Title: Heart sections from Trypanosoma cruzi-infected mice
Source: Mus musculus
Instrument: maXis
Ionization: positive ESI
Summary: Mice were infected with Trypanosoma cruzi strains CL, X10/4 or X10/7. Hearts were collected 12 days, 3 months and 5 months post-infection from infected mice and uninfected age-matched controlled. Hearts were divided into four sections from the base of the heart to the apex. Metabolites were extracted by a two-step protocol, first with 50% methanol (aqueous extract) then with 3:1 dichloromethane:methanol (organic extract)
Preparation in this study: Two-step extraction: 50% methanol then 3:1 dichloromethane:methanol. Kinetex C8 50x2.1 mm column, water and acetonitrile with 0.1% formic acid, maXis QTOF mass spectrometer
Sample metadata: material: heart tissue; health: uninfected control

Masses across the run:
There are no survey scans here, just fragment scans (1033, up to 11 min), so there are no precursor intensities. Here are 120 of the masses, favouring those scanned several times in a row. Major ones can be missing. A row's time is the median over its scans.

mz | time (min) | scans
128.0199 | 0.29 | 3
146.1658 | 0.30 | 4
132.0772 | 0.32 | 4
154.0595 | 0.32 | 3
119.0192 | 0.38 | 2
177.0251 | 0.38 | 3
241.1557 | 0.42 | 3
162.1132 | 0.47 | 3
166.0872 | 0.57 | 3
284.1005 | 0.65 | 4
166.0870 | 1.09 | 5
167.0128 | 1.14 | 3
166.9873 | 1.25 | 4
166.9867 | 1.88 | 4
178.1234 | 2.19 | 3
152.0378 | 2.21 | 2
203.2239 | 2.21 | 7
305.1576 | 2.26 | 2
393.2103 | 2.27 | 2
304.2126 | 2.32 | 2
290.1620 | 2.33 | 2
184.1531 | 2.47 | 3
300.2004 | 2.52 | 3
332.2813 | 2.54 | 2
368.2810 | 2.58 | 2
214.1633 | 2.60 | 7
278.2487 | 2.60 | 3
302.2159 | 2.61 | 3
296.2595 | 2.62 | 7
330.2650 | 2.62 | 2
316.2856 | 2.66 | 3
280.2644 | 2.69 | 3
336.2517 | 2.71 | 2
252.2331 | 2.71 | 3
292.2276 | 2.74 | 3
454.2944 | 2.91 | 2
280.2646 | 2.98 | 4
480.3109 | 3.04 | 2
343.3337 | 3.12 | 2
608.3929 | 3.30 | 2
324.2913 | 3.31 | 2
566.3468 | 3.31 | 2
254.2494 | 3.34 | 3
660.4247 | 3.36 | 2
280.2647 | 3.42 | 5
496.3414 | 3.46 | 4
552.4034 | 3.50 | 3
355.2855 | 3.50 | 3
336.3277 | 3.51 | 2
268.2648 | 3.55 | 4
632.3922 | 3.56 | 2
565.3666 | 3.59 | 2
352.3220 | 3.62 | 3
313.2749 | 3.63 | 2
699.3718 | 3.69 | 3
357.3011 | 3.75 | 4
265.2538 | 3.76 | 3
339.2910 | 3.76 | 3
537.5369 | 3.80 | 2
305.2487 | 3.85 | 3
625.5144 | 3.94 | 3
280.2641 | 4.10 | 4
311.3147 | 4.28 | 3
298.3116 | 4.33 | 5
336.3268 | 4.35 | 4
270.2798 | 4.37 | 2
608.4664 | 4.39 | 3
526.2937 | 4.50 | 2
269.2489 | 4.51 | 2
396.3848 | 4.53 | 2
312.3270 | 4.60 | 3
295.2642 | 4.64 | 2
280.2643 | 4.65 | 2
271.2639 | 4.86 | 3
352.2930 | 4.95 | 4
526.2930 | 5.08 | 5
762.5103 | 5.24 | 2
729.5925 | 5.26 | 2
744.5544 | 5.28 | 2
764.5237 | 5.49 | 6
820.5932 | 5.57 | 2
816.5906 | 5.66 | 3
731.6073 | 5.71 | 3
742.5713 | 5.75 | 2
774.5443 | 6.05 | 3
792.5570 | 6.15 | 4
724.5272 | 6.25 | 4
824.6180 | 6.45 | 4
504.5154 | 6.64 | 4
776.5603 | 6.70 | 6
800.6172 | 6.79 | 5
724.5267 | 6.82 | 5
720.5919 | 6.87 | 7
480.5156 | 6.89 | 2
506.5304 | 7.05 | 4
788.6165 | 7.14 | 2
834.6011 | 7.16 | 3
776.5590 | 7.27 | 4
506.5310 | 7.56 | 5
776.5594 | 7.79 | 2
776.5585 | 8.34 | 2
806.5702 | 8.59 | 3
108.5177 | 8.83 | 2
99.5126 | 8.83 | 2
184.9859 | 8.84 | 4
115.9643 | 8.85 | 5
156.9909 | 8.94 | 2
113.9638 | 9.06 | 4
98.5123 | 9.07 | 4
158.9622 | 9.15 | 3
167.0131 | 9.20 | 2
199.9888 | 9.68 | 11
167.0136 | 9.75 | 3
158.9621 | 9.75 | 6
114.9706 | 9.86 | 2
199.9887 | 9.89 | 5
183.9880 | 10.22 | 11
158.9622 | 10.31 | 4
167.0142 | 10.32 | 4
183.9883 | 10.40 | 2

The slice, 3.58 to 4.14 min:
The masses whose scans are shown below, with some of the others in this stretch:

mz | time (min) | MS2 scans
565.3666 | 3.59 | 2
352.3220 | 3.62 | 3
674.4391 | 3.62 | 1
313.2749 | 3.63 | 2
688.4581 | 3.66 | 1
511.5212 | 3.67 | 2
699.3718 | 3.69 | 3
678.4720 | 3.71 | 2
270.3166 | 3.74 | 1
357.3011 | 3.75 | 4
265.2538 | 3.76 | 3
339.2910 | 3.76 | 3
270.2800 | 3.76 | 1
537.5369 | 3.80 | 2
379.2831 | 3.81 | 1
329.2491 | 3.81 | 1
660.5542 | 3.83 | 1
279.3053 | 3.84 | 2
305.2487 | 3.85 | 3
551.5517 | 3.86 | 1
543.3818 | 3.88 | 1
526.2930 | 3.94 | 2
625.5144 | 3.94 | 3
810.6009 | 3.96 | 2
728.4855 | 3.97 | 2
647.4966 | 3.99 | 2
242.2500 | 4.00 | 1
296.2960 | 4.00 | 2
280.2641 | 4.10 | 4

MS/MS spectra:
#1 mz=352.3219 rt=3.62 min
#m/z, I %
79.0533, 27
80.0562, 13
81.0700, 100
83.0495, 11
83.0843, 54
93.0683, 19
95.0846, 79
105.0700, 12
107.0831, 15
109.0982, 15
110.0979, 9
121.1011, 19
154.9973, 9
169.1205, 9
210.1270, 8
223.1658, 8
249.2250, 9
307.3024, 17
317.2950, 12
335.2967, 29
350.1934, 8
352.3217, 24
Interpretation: Composition C22H42NO2+; not identified further. Estimated probability 0.94.
Peak formulas, by exact mass: 352.3217 C22H42NO2+ (precursor); 335.2967 C22H39O2+ (NH3 lost); 307.3024 C21H39O+ (CH3NO lost); 169.1205 C10H17O2+ (C12H25N lost); 121.1011 C9H13+; 110.0979 C7H12N+; 105.0700 C8H9+; 95.0846 C7H11+; 93.0683 C7H9+; 83.0843 C6H11+; 83.0495 C5H7O+; 81.0700 C6H9+; 79.0533 C6H7+

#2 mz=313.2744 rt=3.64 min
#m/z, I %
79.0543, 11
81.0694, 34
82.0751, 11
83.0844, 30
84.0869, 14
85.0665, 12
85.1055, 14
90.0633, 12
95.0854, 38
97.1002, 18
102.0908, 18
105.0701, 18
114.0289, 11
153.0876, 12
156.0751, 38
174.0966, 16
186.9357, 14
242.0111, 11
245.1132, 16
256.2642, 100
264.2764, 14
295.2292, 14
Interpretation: Tentative composition C19H37O3+. May be an in-source fragment. Much of the strong signal is not assigned to this ion.

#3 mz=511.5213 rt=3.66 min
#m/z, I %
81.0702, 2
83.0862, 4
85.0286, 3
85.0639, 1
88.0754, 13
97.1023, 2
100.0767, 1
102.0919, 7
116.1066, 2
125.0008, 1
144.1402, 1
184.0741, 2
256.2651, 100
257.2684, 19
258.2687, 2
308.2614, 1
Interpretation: Composition C32H67N2O2+; not identified further. Estimated probability 1.00. Class: Fatty Acyls.
Peak formulas, by exact mass: 256.2651 C16H34NO+; 102.0919 C5H12NO+; 88.0754 C4H10NO+

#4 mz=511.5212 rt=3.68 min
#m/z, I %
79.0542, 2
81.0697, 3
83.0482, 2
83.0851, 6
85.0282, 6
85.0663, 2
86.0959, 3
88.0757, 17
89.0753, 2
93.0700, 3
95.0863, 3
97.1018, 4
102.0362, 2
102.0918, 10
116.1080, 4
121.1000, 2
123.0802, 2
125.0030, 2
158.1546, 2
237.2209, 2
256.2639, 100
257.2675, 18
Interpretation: Composition C32H67N2O2+; not identified further. Estimated probability 1.00. Class: Fatty Acyls.
Peak formulas, by exact mass: 256.2639 C16H34NO+; 116.1080 C6H14NO+; 102.0918 C5H12NO+; 88.0757 C4H10NO+; 85.0282 C4H5O2+; 83.0851 C6H11+

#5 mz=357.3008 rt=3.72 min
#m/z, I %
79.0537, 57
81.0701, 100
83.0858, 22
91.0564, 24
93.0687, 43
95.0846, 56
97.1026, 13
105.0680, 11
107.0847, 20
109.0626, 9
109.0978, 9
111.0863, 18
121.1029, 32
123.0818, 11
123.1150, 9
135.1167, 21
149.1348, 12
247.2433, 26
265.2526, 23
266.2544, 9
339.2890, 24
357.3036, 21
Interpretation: [M+H]+ of C21H40O4. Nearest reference: MG 18:1; the fit is partial. Double-bond position and branching are not determined. Compound class: monoacylglycerol.
Peak formulas, by exact mass: 357.3036 C21H41O4+ (precursor); 339.2890 C21H39O3+ (H2O lost); 265.2526 C18H33O+ (C3H8O3 lost); 247.2433 C18H31+; 135.1167 C10H15+; 121.1029 C9H13+; 107.0847 C8H11+; 97.1026 C7H13+; 95.0846 C7H11+; 93.0687 C7H9+; 83.0858 C6H11+; 81.0701 C6H9+; 79.0537 C6H7+

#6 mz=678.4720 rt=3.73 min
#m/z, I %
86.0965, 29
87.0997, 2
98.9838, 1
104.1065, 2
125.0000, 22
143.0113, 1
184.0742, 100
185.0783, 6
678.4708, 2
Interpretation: Composition C35H69NO9P+; not identified further. Estimated probability 0.98. Class: Glycerophospholipids.
Peak formulas, by exact mass: 678.4708 C35H69NO9P+ (precursor); 86.0965 C5H12N+

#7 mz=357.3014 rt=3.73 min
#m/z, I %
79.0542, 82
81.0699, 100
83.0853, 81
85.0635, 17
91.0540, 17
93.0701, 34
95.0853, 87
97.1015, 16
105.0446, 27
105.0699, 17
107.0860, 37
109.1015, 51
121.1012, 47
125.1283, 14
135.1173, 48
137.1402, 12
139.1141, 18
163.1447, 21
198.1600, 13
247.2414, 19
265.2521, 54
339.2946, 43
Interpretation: Level 3: C21H40O4 | [M+H]+ | MG 18:1 or isomer.
Peak formulas, by exact mass: 265.2521 C18H33O+ (C3H8O3 lost); 247.2414 C18H31+; 135.1173 C10H15+; 121.1012 C9H13+; 109.1015 C8H13+; 107.0860 C8H11+; 97.1015 C7H13+; 95.0853 C7H11+; 93.0701 C7H9+; 85.0635 C5H9O+; 83.0853 C6H11+; 81.0699 C6H9+; 79.0542 C6H7+

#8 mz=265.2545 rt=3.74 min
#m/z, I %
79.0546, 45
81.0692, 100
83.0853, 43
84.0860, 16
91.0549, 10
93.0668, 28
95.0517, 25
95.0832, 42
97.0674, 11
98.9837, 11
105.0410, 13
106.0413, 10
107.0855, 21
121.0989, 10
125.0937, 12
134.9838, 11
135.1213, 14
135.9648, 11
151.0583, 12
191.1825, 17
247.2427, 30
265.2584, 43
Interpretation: Composition C18H33O+; not identified further. May be an in-source fragment. Estimated probability 0.96.
Peak formulas, by exact mass: 247.2427 C18H31+ (H2O lost); 107.0855 C8H11+ (C10H22O lost); 91.0549 C7H7+; 83.0853 C6H11+ (C12H22O lost); 81.0692 C6H9+ (C12H24O lost); 79.0546 C6H7+ (C12H26O lost)

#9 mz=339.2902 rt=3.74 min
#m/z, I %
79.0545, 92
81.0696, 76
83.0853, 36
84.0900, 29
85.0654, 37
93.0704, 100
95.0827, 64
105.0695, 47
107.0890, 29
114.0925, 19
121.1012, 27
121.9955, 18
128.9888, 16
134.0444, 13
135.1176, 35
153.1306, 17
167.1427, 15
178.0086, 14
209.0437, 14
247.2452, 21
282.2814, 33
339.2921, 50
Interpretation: Elutes with scan 5, and together they fit one molecule, C21H40O4, as [M+H]+ there and [M+H-H2O]+ here. The ion is then C21H39O3+.
Peak formulas, by exact mass: 339.2921 C21H39O3+ (precursor); 167.1427 C11H19O+ (C10H20O2 lost); 135.1176 C10H15+; 121.1012 C9H13+; 105.0695 C8H9+; 93.0704 C7H9+; 85.0654 C5H9O+; 83.0853 C6H11+; 81.0696 C6H9+; 79.0545 C6H7+

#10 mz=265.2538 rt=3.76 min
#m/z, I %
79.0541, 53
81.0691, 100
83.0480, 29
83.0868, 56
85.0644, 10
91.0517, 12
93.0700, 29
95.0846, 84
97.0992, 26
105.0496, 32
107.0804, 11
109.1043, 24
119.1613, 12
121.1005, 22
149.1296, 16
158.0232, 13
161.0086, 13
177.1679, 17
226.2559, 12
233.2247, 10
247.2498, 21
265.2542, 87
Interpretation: Composition C18H33O+; not identified further. May be an in-source fragment. Estimated probability 0.91.
Peak formulas, by exact mass: 265.2542 C18H33O+ (precursor); 233.2247 C17H29+ (CH4O lost); 121.1005 C9H13+ (C9H20O lost); 95.0846 C7H11+ (C11H22O lost); 93.0700 C7H9+ (C11H24O lost); 85.0644 C5H9O+ (C13H24 lost); 83.0868 C6H11+ (C12H22O lost); 83.0480 C5H7O+ (C13H26 lost); 81.0691 C6H9+ (C12H24O lost); 79.0541 C6H7+ (C12H26O lost)

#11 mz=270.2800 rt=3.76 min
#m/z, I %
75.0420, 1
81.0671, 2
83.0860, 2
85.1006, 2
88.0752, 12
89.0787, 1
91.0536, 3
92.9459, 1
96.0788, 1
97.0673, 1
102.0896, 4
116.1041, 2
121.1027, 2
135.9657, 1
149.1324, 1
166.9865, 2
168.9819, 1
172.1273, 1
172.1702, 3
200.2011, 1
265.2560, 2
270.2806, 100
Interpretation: Composition C17H36NO+; not identified further. Estimated probability 0.92.
Chance of each structure for C17H35NO [M+H]+: Heptadecanamide, CCCCCCCCCCCCCCCCC(N)=O 0.10; Capsi-amide, CC(=O)NCCCCCCCCCCCCC(C)C 0.10; N-Methyl hexadecanamide, CCCCCCCCCCCCCCCC(=O)NC 0.04; other 0.76
Peak formulas, by exact mass: 270.2806 C17H36NO+ (precursor); 200.2011 C12H26NO+ (C5H10 lost); 172.1702 C10H22NO+ (C7H14 lost); 121.1027 C9H13+; 102.0896 C5H12NO+ (C12H24 lost); 88.0752 C4H10NO+ (C13H26 lost); 85.1006 C6H13+ (C11H23NO lost); 83.0860 C6H11+ (C11H25NO lost)

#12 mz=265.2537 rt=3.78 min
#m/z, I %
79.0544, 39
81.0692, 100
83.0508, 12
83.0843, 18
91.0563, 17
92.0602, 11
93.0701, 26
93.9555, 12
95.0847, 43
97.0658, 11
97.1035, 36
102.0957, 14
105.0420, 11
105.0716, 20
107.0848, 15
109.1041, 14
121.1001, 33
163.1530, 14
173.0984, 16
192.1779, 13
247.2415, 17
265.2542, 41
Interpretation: Composition C18H33O+; not identified further. May be an in-source fragment. Estimated probability 0.91.
Peak formulas, by exact mass: 265.2542 C18H33O+ (precursor); 247.2415 C18H31+ (H2O lost); 121.1001 C9H13+ (C9H20O lost); 107.0848 C8H11+ (C10H22O lost); 105.0716 C8H9+; 97.0658 C6H9O+ (C12H24 lost); 95.0847 C7H11+ (C11H22O lost); 93.0701 C7H9+ (C11H24O lost); 83.0843 C6H11+ (C12H22O lost); 83.0508 C5H7O+ (C13H26 lost); 81.0692 C6H9+ (C12H24O lost); 79.0544 C6H7+ (C12H26O lost)

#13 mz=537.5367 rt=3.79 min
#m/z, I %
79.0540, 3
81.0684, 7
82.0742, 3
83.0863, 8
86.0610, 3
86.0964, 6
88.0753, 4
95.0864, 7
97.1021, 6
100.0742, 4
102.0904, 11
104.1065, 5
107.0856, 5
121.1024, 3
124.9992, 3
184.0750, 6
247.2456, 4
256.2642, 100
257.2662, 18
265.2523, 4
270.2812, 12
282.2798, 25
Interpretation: Composition C34H69N2O2+; not identified further. Estimated probability 0.90. Class: Fatty Acyls.
Peak formulas, by exact mass: 282.2798 C18H36NO+; 270.2812 C17H36NO+; 256.2642 C16H34NO+; 107.0856 C8H11+; 104.1065 C5H14NO+; 102.0904 C5H12NO+; 97.1021 C7H13+; 95.0864 C7H11+; 86.0964 C5H12N+; 83.0863 C6H11+; 81.0684 C6H9+

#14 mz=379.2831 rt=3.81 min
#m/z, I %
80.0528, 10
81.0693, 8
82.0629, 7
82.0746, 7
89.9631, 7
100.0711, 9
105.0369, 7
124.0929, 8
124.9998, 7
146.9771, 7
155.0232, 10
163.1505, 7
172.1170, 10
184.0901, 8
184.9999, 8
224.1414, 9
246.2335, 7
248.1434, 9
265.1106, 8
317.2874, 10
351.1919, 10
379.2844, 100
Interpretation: Appears at about the same time as scan 5, and the two masses fit one molecule, C21H40O4, as [M+H]+ there and [M+Na]+ here. The ion is then C21H40NaO4+.

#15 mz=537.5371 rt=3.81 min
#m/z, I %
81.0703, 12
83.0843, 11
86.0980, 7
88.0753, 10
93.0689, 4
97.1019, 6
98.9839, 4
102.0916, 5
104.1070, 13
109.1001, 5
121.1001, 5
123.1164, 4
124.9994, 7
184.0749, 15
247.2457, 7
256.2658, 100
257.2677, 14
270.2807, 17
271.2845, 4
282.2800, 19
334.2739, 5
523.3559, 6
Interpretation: Composition C34H69N2O2+; not identified further. Estimated probability 0.90.
Peak formulas, by exact mass: 282.2800 C18H36NO+; 270.2807 C17H36NO+; 256.2658 C16H34NO+; 121.1001 C9H13+; 109.1001 C8H13+; 104.1070 C5H14NO+; 102.0916 C5H12NO+; 97.1019 C7H13+; 88.0753 C4H10NO+; 86.0980 C5H12N+; 83.0843 C6H11+; 81.0703 C6H9+

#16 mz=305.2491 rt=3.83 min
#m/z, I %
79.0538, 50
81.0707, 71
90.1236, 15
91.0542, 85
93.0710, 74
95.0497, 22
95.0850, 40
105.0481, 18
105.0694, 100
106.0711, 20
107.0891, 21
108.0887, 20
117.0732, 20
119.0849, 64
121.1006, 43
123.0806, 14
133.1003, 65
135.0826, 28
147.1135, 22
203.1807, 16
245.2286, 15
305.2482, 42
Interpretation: Composition C20H33O2+; not identified further. Estimated probability 1.00.
Peak formulas, by exact mass: 305.2482 C20H33O2+ (precursor); 245.2286 C18H29+ (C2H4O2 lost); 203.1807 C15H23+ (C5H10O2 lost); 133.1003 C10H13+ (C10H20O2 lost); 123.0806 C8H11O+ (C12H22O lost); 121.1006 C9H13+ (C11H20O2 lost); 119.0849 C9H11+ (C11H22O2 lost); 105.0694 C8H9+; 95.0850 C7H11+; 95.0497 C6H7O+; 93.0710 C7H9+; 91.0542 C7H7+; 81.0707 C6H9+; 79.0538 C6H7+

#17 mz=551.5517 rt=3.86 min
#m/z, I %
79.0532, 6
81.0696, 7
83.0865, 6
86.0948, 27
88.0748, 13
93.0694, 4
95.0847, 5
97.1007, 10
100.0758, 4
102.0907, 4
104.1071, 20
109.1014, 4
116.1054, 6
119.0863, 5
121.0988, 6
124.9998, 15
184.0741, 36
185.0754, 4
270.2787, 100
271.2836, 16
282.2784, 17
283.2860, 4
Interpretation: By mass alone: 104.1071 C5H14NO+, 97.1007 C7H13+, 88.0748 C4H10NO+, 86.0948 C5H12N+, 83.0865 C6H11+. Tentative formulas, best first: C35H71N2O2+ 0.16.

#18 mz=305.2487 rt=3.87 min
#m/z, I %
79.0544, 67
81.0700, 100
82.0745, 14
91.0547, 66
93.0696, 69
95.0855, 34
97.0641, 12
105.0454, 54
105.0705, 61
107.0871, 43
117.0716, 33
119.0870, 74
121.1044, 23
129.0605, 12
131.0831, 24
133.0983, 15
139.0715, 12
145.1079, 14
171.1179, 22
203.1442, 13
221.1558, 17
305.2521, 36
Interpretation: Composition C20H33O2+; not identified further. Estimated probability 0.99.
Peak formulas, by exact mass: 221.1558 C14H21O2+ (C6H12 lost); 203.1442 C14H19O+ (C6H14O lost); 119.0870 C9H11+ (C11H22O2 lost); 117.0716 C9H9+ (C11H24O2 lost); 107.0871 C8H11+ (C12H22O2 lost); 105.0705 C8H9+; 97.0641 C6H9O+; 95.0855 C7H11+; 93.0696 C7H9+; 91.0547 C7H7+; 81.0700 C6H9+; 79.0544 C6H7+

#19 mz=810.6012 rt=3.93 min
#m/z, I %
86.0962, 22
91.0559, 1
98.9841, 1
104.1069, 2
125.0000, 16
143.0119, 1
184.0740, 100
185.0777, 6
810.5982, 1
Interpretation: Lipid: PC 38:4 (C46H84NO8P, [M+H]+).
Peak formulas, by exact mass: 810.5982 C46H85NO8P+ (precursor); 86.0962 C5H12N+

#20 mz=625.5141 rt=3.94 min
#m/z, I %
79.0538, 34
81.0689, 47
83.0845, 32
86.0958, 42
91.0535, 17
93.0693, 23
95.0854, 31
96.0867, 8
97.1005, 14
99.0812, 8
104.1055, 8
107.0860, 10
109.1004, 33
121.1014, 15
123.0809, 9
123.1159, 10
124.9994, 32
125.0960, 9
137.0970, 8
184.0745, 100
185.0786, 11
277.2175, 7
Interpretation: By mass alone: 107.0860 C8H11+, 104.1055 C5H14NO+, 97.1005 C7H13+, 86.0958 C5H12N+, 83.0845 C6H11+.

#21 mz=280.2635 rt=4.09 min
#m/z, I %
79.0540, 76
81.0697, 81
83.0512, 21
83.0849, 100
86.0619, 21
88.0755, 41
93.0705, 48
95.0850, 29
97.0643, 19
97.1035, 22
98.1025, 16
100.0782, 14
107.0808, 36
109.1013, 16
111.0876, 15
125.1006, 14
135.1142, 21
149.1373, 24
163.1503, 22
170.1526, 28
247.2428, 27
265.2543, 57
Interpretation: A weak lead: FA 18:2 amide, C18H33NO, [M+H]+. Estimated probability 0.58.
Peak formulas, by exact mass: 170.1526 C10H20NO+ (C8H14 lost); 109.1013 C8H13+ (C10H21NO lost); 97.0643 C6H9O+ (C12H25N lost); 95.0850 C7H11+ (C11H23NO lost); 93.0705 C7H9+ (C11H25NO lost); 88.0755 C4H10NO+ (C14H24 lost); 83.0849 C6H11+ (C12H23NO lost); 81.0697 C6H9+ (C12H25NO lost); 79.0540 C6H7+

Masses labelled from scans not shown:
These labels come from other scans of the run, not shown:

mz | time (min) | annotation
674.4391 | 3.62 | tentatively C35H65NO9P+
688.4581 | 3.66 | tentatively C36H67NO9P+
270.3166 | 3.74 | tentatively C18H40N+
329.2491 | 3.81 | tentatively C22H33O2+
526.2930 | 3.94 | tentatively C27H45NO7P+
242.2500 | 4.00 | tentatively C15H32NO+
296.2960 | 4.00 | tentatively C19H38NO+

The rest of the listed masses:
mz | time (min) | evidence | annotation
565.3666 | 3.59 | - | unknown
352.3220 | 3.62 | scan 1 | C22H42NO2+
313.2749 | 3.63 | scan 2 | tentatively C19H37O3+ (the spectrum may be mixed)
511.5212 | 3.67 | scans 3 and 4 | C32H67N2O2+
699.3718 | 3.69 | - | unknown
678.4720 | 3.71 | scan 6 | C35H69NO9P+
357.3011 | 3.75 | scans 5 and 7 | tentatively MG 18:1 or an isomer, C21H40O4 [M+H]+
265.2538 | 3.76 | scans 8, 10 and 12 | C18H33O+
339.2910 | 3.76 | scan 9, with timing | probably [M+H-H2O]+ of the molecule that gives 357.3011 (tentatively MG 18:1 or an isomer)
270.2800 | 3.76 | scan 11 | C17H36NO+
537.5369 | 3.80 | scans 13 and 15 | C34H69N2O2+
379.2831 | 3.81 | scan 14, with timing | probably [M+Na]+ of the molecule that gives 357.3011 (tentatively MG 18:1 or an isomer)
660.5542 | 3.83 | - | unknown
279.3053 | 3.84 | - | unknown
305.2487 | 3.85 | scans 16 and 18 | C20H33O2+
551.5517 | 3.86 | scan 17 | unknown
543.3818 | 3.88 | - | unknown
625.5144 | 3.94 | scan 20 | unknown
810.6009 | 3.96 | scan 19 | PC 38:4, C46H84NO8P [M+H]+
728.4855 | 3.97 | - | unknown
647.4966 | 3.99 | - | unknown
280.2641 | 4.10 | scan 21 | tentatively FA 18:2 amide, C18H33NO [M+H]+

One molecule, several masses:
- At 3.75 min, 3 masses probably come from one molecule, tentatively MG 18:1 or an isomer (C21H40O4): 357.3011 [M+H]+, 379.2831 [M+Na]+ and 339.2910 [M+H-H2O]+.